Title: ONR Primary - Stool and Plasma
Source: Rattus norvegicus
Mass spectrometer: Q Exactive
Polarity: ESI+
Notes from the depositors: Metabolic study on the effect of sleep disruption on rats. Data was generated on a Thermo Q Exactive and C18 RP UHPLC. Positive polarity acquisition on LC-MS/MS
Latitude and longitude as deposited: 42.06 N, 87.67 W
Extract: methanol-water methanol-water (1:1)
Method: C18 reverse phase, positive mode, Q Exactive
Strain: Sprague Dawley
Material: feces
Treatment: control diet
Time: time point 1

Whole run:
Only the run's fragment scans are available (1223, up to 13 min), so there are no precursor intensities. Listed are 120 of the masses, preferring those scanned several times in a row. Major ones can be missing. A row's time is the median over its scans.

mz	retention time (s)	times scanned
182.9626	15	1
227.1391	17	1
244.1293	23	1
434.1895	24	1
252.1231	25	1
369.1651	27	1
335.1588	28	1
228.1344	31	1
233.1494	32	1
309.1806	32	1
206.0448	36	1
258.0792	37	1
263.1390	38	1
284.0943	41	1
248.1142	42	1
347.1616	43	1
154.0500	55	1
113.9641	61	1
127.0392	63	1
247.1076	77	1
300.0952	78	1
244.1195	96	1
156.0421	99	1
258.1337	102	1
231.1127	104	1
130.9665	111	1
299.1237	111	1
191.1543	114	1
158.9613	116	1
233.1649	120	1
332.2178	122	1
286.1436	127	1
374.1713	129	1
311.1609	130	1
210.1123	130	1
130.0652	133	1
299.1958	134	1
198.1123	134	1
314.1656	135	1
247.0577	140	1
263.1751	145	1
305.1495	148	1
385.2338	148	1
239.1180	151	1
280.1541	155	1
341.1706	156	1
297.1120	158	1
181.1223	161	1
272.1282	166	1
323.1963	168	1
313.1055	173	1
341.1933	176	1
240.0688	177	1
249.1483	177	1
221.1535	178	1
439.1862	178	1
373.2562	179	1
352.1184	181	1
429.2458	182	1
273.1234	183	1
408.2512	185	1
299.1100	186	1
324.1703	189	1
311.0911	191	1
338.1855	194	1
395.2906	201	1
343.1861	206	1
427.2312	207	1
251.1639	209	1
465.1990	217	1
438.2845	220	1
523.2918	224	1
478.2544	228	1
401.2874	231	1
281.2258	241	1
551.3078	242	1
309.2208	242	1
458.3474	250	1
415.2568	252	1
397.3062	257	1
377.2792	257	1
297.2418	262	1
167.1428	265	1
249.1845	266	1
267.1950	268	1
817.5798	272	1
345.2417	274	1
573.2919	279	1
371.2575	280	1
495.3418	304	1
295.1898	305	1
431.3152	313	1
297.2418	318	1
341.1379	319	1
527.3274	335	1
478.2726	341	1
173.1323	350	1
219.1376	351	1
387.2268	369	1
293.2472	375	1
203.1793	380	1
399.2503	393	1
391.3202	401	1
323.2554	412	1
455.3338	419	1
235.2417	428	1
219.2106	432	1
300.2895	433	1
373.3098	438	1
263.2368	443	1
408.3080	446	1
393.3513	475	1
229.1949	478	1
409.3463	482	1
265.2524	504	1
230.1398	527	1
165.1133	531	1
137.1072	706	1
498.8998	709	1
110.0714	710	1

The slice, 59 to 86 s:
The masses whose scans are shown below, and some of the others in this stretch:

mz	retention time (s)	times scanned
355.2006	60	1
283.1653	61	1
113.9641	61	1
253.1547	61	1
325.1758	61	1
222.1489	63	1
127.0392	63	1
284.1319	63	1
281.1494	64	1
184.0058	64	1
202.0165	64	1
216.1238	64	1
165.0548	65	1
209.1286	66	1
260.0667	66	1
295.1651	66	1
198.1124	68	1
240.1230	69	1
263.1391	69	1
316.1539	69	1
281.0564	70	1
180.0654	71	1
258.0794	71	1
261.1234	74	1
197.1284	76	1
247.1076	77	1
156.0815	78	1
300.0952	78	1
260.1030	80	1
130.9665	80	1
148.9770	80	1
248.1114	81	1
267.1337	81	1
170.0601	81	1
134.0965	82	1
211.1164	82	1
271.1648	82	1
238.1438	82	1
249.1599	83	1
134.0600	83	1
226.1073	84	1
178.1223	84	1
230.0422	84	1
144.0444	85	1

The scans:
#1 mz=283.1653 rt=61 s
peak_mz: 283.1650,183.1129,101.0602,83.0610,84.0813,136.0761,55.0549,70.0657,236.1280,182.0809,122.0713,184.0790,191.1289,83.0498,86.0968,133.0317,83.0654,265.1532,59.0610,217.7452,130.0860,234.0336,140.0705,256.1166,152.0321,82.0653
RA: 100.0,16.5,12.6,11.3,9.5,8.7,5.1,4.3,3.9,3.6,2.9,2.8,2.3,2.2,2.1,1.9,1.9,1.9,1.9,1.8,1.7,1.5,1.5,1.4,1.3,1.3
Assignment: Composition C14H23N2O4+; not identified further. This ion alone may not settle the call.
Assigned peaks: 55.0549 C4H7+ | 59.0610 C2H7N2+ | 70.0657 C4H8N+ | 82.0653 C5H8N+ | 83.0498 C5H7O+ | 83.0610 C4H7N2+ | 84.0813 C5H10N+ | 86.0968 C5H12N+ | 101.0602 C5H9O2+ | 130.0860 C6H12NO2+ | 136.0761 C8H10NO+ | 140.0705 C7H10NO2+ | 182.0809 C9H12NO3+ | 183.1129 C9H15N2O2+ | 191.1289 C9H19O4+ | 236.1280 C13H18NO3+ | 283.1650 C14H23N2O4+ (precursor)

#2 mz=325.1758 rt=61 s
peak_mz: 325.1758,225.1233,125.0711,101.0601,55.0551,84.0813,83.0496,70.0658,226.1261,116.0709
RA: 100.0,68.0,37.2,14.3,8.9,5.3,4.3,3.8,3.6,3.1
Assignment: Ion C16H25N2O5+; neutral C16H24N2O5, RDBE 6; structure open.
Assigned peaks: 55.0551 C4H7+ | 70.0658 C4H8N+ | 83.0496 C5H7O+ | 84.0813 C5H10N+ | 101.0601 C5H9O2+ | 116.0709 C5H10NO2+ | 125.0711 C6H9N2O+ | 225.1233 C11H17N2O3+ | 325.1758 C16H25N2O5+ (precursor)

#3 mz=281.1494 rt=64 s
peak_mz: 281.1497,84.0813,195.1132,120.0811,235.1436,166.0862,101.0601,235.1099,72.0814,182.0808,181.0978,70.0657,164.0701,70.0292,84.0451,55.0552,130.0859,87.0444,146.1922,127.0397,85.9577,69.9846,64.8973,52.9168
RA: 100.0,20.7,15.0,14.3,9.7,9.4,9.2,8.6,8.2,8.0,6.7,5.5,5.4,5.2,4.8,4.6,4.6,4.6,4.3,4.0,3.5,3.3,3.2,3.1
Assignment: Ion C14H21N2O4+, likely [M+H]+ of C14H20N2O4; structure open.
Assigned peaks: 55.0552 C4H7+ | 70.0292 C3H4NO+ | 70.0657 C4H8N+ | 72.0814 C4H10N+ | 84.0451 C4H6NO+ | 84.0813 C5H10N+ | 87.0444 C4H7O2+ | 101.0601 C5H9O2+ | 120.0811 C8H10N+ | 127.0397 C6H7O3+ | 130.0859 C6H12NO2+ | 164.0701 C9H10NO2+ | 166.0862 C9H12NO2+ | 181.0978 C9H13N2O2+ | 182.0808 C9H12NO3+ | 195.1132 C10H15N2O2+ | 235.1436 C13H19N2O2+ | 281.1497 C14H21N2O4+ (precursor)

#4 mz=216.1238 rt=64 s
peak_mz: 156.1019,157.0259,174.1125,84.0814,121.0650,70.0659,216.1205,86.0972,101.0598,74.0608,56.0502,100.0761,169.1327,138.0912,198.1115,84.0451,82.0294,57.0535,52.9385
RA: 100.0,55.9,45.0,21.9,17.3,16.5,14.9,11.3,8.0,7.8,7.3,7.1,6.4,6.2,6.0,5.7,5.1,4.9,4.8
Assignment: Ion C10H18NO4+, likely [M+H]+ of C10H17NO4; structure open.
Assigned peaks: 56.0502 C3H6N+ | 70.0659 C4H8N+ | 74.0608 C3H8NO+ | 82.0294 C4H4NO+ | 84.0451 C4H6NO+ | 84.0814 C5H10N+ | 86.0972 C5H12N+ | 100.0761 C5H10NO+ | 101.0598 C5H9O2+ | 121.0650 C8H9O+ | 138.0912 C8H12NO+ | 156.1019 C8H14NO2+ | 174.1125 C8H16NO3+

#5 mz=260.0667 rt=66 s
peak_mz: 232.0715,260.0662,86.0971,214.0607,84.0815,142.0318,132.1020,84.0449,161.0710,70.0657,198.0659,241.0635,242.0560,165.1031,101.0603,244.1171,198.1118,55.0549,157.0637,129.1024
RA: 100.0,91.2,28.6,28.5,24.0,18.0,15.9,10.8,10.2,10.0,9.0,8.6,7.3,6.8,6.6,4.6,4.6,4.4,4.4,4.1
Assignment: Ion C12H10N3O4+; neutral C12H9N3O4, RDBE 10; structure open.
Assigned peaks: 84.0449 C4H6NO+ | 161.0710 C9H9N2O+ | 198.0659 C11H8N3O+ | 214.0607 C11H8N3O2+ | 232.0715 C11H10N3O3+ | 242.0560 C12H8N3O3+ | 260.0662 C12H10N3O4+ (precursor)

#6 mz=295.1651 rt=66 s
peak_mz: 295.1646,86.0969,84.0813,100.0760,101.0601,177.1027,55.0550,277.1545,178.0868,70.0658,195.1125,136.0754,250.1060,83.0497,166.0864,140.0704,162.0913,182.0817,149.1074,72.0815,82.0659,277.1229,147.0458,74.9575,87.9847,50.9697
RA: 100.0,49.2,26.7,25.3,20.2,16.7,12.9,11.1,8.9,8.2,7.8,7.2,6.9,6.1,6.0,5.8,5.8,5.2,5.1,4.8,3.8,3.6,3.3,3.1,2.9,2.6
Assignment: Ion C15H23N2O4+, likely [M+H]+ of C15H22N2O4; structure open.
Assigned peaks: 55.0550 C4H7+ | 70.0658 C4H8N+ | 72.0815 C4H10N+ | 82.0659 C5H8N+ | 83.0497 C5H7O+ | 84.0813 C5H10N+ | 86.0969 C5H12N+ | 100.0760 C5H10NO+ | 101.0601 C5H9O2+ | 136.0754 C8H10NO+ | 140.0704 C7H10NO2+ | 149.1074 C9H13N2+ | 162.0913 C10H12NO+ | 166.0864 C9H12NO2+ | 177.1027 C10H13N2O+ | 178.0868 C10H12NO2+ | 182.0817 C9H12NO3+ | 195.1125 C10H15N2O2+ | 277.1545 C15H21N2O3+ | 295.1646 C15H23N2O4+ (precursor)
Candidates for C15H22N2O4 [M+H]+, with the chance of each: 2-(6-aminohexanoylamino)-3-(4-hydroxyphenyl)propanoic acid, NCCCCCC(=O)NC(Cc1ccc(O)cc1)C(=O)O: 0.06 | H-Leu-Tyr-OH, CC(C)CC(N)C(=O)NC(Cc1ccc(O)cc1)C(=O)O: 0.04 | not listed: 0.90

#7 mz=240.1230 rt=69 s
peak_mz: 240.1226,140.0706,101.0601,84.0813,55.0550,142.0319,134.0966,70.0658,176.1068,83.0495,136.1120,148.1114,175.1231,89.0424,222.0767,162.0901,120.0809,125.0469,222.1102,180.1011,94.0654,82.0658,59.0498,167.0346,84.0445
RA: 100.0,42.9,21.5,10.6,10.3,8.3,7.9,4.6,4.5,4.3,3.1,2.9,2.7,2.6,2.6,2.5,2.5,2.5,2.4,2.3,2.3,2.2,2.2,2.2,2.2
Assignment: Best ion formula, uncertain: C12H18NO4+.
Assigned peaks: 55.0550 C4H7+ | 59.0498 C3H7O+ | 70.0658 C4H8N+ | 82.0658 C5H8N+ | 83.0495 C5H7O+ | 84.0445 C4H6NO+ | 84.0813 C5H10N+ | 94.0654 C6H8N+ | 101.0601 C5H9O2+ | 120.0809 C8H10N+ | 134.0966 C9H12N+ | 136.1120 C9H14N+ | 140.0706 C7H10NO2+ | 148.1114 C10H14N+ | 167.0346 C8H7O4+ | 176.1068 C11H14NO+ | 240.1226 C12H18NO4+ (precursor)

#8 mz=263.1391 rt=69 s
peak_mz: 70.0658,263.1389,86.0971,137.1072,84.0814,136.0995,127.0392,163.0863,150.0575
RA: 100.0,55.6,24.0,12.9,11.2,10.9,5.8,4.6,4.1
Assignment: Composition C14H19N2O3+; not identified further.
Assigned peaks: 70.0658 C4H8N+ | 84.0814 C5H10N+ | 86.0971 C5H12N+ | 127.0392 C6H7O3+ | 136.0995 C8H12N2+• | 137.1072 C8H13N2+ | 163.0863 C9H11N2O+ | 263.1389 C14H19N2O3+ (precursor)

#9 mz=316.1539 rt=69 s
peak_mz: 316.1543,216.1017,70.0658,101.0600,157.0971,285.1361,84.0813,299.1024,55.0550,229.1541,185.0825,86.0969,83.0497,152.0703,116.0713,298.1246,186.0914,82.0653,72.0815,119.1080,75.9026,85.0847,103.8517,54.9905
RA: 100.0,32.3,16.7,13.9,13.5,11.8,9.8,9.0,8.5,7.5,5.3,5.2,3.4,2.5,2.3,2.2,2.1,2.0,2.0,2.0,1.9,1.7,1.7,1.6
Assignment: Composition C18H22NO4+; not identified further.
Assigned peaks: 55.0550 C4H7+ | 70.0658 C4H8N+ | 72.0815 C4H10N+ | 82.0653 C5H8N+ | 83.0497 C5H7O+ | 84.0813 C5H10N+ | 86.0969 C5H12N+ | 101.0600 C5H9O2+ | 116.0713 C5H10NO2+ | 152.0703 C8H10NO2+ | 186.0914 C12H12NO+ | 216.1017 C13H14NO2+ | 285.1361 C17H19NO3+• | 316.1543 C18H22NO4+ (precursor)

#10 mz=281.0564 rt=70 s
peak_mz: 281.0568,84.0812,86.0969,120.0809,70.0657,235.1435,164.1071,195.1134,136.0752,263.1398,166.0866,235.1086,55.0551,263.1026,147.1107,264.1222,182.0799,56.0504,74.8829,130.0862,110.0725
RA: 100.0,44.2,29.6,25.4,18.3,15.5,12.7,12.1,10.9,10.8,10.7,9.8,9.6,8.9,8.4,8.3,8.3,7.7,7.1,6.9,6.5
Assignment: Composition C10H14N2NaO4S+; not identified further. Likely class: Carboxylic acids and derivatives. This ion alone may not settle the call.
Assigned peaks: 55.0551 C4H7+ | 56.0504 C3H6N+ | 70.0657 C4H8N+ | 84.0812 C5H10N+ | 86.0969 C5H12N+ | 120.0809 C8H10N+ | 130.0862 C6H12NO2+ | 136.0752 C8H10NO+ | 166.0866 C9H12NO2+ | 182.0799 C7H13NNaO3+ | 281.0568 C10H14N2NaO4S+ (precursor)

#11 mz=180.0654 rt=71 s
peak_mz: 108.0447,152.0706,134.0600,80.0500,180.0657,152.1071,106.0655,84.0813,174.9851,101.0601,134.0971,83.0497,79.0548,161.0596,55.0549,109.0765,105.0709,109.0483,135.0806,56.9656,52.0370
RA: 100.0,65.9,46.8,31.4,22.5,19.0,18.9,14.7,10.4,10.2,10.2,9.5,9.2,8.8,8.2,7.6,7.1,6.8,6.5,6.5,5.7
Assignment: Composition C9H10NO3+; not identified further.
Assigned peaks: 55.0549 C4H7+ | 79.0548 C6H7+ | 80.0500 C5H6N+ | 83.0497 C5H7O+ | 105.0709 C8H9+ | 106.0655 C7H8N+ | 108.0447 C6H6NO+ | 134.0600 C8H8NO+ | 152.0706 C8H10NO2+ | 180.0657 C9H10NO3+ (precursor)

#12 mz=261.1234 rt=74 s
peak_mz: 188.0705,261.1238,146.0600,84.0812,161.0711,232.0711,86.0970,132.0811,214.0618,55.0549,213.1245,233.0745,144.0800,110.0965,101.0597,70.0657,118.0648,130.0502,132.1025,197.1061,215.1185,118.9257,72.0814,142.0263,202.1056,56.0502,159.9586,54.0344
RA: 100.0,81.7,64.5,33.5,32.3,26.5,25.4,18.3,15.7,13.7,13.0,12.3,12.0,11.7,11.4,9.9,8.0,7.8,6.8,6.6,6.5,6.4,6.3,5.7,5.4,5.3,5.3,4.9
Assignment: Composition C14H17N2O3+; not identified further.
Assigned peaks: 54.0344 C3H4N+ | 55.0549 C4H7+ | 56.0502 C3H6N+ | 70.0657 C4H8N+ | 72.0814 C4H10N+ | 84.0812 C5H10N+ | 86.0970 C5H12N+ | 101.0597 C5H9O2+ | 110.0965 C7H12N+ | 118.0648 C8H8N+ | 130.0502 C5H8NO3+ | 132.0811 C9H10N+ | 146.0600 C9H8NO+ | 161.0711 C9H9N2O+ | 188.0705 C11H10NO2+ | 215.1185 C13H15N2O+ | 261.1238 C14H17N2O3+ (precursor)

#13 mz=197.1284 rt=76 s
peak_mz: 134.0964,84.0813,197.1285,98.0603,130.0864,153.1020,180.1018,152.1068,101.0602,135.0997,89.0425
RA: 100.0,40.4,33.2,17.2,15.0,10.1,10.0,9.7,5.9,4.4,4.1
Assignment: Composition C10H17N2O2+; not identified further.
Assigned peaks: 84.0813 C5H10N+ | 98.0603 C5H8NO+ | 101.0602 C5H9O2+ | 130.0864 C6H12NO2+ | 134.0964 C9H12N+ | 152.1068 C9H14NO+ | 153.1020 C8H13N2O+ | 180.1018 C10H14NO2+ | 197.1285 C10H17N2O2+ (precursor)

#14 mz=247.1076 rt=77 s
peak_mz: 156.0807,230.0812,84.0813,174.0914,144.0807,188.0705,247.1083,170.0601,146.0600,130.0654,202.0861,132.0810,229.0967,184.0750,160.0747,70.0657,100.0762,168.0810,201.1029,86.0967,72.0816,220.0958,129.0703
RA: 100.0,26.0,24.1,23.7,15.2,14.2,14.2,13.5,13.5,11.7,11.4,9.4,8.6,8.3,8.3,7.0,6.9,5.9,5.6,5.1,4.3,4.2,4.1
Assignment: Ion C13H15N2O3+, likely [M+H]+ of C13H14N2O3; structure open.
Assigned peaks: 70.0657 C4H8N+ | 72.0816 C4H10N+ | 84.0813 C5H10N+ | 100.0762 C5H10NO+ | 129.0703 C10H9+ | 130.0654 C9H8N+ | 132.0810 C9H10N+ | 144.0807 C10H10N+ | 146.0600 C9H8NO+ | 156.0807 C11H10N+ | 168.0810 C12H10N+ | 170.0601 C11H8NO+ | 174.0914 C11H12NO+ | 188.0705 C11H10NO2+ | 201.1029 C12H13N2O+ | 202.0861 C12H12NO2+ | 229.0967 C13H13N2O2+ | 230.0812 C13H12NO3+ | 247.1083 C13H15N2O3+ (precursor)
Candidates for C13H14N2O3 [M+H]+, with the chance of each: O=C(O)C1Cc2c([nH]c3ccccc23)C(CO)N1: 0.43 | 2-amino-5-(1H-indol-3-yl)-4-oxopentanoic acid, NC(CC(=O)Cc1c[nH]c2ccccc12)C(=O)O: 0.04 | not listed: 0.53

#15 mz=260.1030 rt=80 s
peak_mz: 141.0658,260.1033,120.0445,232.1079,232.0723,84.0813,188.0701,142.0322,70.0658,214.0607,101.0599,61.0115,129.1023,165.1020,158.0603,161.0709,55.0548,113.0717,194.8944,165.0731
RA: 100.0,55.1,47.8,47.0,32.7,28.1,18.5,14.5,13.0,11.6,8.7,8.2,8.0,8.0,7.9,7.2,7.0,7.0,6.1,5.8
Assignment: Formula only (level 4): C13H13N3O3, [M+H]+.
Assigned peaks: 55.0548 C4H7+ | 70.0658 C4H8N+ | 84.0813 C5H10N+ | 101.0599 C5H9O2+ | 113.0717 C5H9N2O+ | 120.0445 C7H6NO+ | 141.0658 C6H9N2O2+ | 158.0603 C10H8NO+ | 161.0709 C9H9N2O+ | 188.0701 C11H10NO2+ | 214.0607 C11H8N3O2+ | 232.0723 C11H10N3O3+ | 232.1079 C12H14N3O2+ | 260.1033 C13H14N3O3+ (precursor)

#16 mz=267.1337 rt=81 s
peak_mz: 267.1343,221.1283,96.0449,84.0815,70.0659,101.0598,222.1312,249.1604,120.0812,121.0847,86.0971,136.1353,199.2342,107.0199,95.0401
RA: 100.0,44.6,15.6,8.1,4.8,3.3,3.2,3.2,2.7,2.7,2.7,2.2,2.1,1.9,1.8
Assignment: Ion C13H19N2O4+, likely [M+H]+ of C13H18N2O4; structure open. Likely class: Carboxylic acids and derivatives.
Assigned peaks: 70.0659 C4H8N+ | 84.0815 C5H10N+ | 86.0971 C5H12N+ | 96.0449 C5H6NO+ | 101.0598 C5H9O2+ | 120.0812 C8H10N+ | 221.1283 C12H17N2O2+ | 267.1343 C13H19N2O4+ (precursor)
Candidates for C13H18N2O4 [M+H]+, with the chance of each: 4-methyl-2-[(2-pyridin-3-yloxyacetyl)amino]pentanoic acid, CC(C)CC(NC(=O)COc1cccnc1)C(=O)O: 0.23 | not listed: 0.77

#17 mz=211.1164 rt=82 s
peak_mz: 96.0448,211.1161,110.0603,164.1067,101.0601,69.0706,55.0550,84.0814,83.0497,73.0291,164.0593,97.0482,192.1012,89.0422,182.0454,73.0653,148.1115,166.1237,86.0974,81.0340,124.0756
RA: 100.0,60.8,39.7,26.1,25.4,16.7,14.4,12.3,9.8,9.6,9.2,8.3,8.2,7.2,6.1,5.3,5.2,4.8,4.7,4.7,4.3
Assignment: By mass alone: 84.0814 C5H10N+, 83.0497 C5H7O+, 73.0653 C4H9O+, 69.0706 C5H9+. Formula: undetermined. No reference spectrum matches.

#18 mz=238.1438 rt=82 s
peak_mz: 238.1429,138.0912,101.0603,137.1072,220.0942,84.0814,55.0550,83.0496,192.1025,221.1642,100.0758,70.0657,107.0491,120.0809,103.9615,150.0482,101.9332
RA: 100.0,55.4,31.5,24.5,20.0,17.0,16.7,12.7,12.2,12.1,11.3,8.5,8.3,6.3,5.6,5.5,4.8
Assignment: Best ion formula, uncertain: C13H20NO3+.
Assigned peaks: 55.0550 C4H7+ | 70.0657 C4H8N+ | 83.0496 C5H7O+ | 84.0814 C5H10N+ | 100.0758 C5H10NO+ | 101.0603 C5H9O2+ | 107.0491 C7H7O+ | 120.0809 C8H10N+ | 138.0912 C8H12NO+ | 192.1025 C11H14NO2+ | 238.1429 C13H20NO3+ (precursor)
Candidates for C13H19NO3 [M+H]+, with the chance of each: 5-hydroxy-N-[2-(4-hydroxyphenyl)ethyl]pentanamide, O=C(CCCCO)NCCc1ccc(O)cc1: 0.46 | not listed: 0.54

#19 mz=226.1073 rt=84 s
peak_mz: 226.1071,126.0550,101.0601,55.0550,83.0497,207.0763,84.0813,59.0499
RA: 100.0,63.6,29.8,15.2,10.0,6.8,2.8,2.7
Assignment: Ion C11H16NO4+, likely [M+H]+ of C11H15NO4; structure open.
Assigned peaks: 55.0550 C4H7+ | 59.0499 C3H7O+ | 83.0497 C5H7O+ | 84.0813 C5H10N+ | 101.0601 C5H9O2+ | 126.0550 C6H8NO2+ | 226.1071 C11H16NO4+ (precursor)
Candidates for C11H15NO4 [M+H]+, with the chance of each: 5-(3-hydroxy-2-methyl-4-oxo-1-pyridinyl)pentanoic acid, Cc1c(O)c(=O)ccn1CCCCC(=O)O: 0.17 | Cc1cc(O)cc(=O)n1CCCCC(=O)O (in silico): 0.06 | not listed: 0.77

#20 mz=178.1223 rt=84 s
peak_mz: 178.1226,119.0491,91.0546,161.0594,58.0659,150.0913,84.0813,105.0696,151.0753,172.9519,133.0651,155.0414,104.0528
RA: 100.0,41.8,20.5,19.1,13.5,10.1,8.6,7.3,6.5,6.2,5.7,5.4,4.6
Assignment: Composition C11H16NO+; not identified further.
Assigned peaks: 58.0659 C3H8N+ | 84.0813 C5H10N+ | 91.0546 C7H7+ | 105.0696 C8H9+ | 119.0491 C8H7O+ | 133.0651 C9H9O+ | 150.0913 C9H12NO+ | 178.1226 C11H16NO+ (precursor)
Candidates for C11H16NO [M]+, with the chance of each: (2-formylphenyl)methyl-trimethylazanium, C[N+](C)(C)Cc1ccccc1C=O: 0.08 | trimethyl(phenacyl)azanium, C[N+](C)(C)CC(=O)c1ccccc1: 0.05 | not listed: 0.87

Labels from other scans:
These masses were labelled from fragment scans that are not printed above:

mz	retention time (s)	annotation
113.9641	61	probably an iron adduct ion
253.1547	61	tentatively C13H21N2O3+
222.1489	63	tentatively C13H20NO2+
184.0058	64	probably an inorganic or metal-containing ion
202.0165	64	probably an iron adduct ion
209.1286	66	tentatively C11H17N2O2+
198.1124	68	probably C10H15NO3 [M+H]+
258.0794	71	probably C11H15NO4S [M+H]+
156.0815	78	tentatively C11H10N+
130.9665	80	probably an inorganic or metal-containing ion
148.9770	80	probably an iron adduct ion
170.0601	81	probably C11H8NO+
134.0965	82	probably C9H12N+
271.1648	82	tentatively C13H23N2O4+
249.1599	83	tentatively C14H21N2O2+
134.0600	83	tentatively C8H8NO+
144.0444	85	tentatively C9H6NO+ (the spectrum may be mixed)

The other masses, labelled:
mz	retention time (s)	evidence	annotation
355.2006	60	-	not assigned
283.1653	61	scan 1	probably C14H23N2O4+
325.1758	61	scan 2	C16H25N2O5+
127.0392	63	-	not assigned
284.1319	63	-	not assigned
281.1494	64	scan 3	probably C14H20N2O4 [M+H]+
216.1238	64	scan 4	probably C10H17NO4 [M+H]+
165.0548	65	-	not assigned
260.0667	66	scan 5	C12H10N3O4+
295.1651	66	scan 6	probably C15H22N2O4 [M+H]+
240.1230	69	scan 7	tentatively C12H18NO4+
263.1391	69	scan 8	C14H19N2O3+
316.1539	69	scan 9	C18H22NO4+
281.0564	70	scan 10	probably C10H14N2NaO4S+
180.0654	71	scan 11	C9H10NO3+
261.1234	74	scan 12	C14H17N2O3+
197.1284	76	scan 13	C10H17N2O2+
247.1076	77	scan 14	probably C13H14N2O3 [M+H]+
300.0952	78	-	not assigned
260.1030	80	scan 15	probably C13H13N3O3 [M+H]+
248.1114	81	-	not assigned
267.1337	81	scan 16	probably C13H18N2O4 [M+H]+
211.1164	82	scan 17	not assigned
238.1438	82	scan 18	tentatively C13H20NO3+
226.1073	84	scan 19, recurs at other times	probably C11H15NO4 [M+H]+ (perhaps background, or a peak's tail)
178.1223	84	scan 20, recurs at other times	C11H16NO+ (perhaps background, or a peak's tail)
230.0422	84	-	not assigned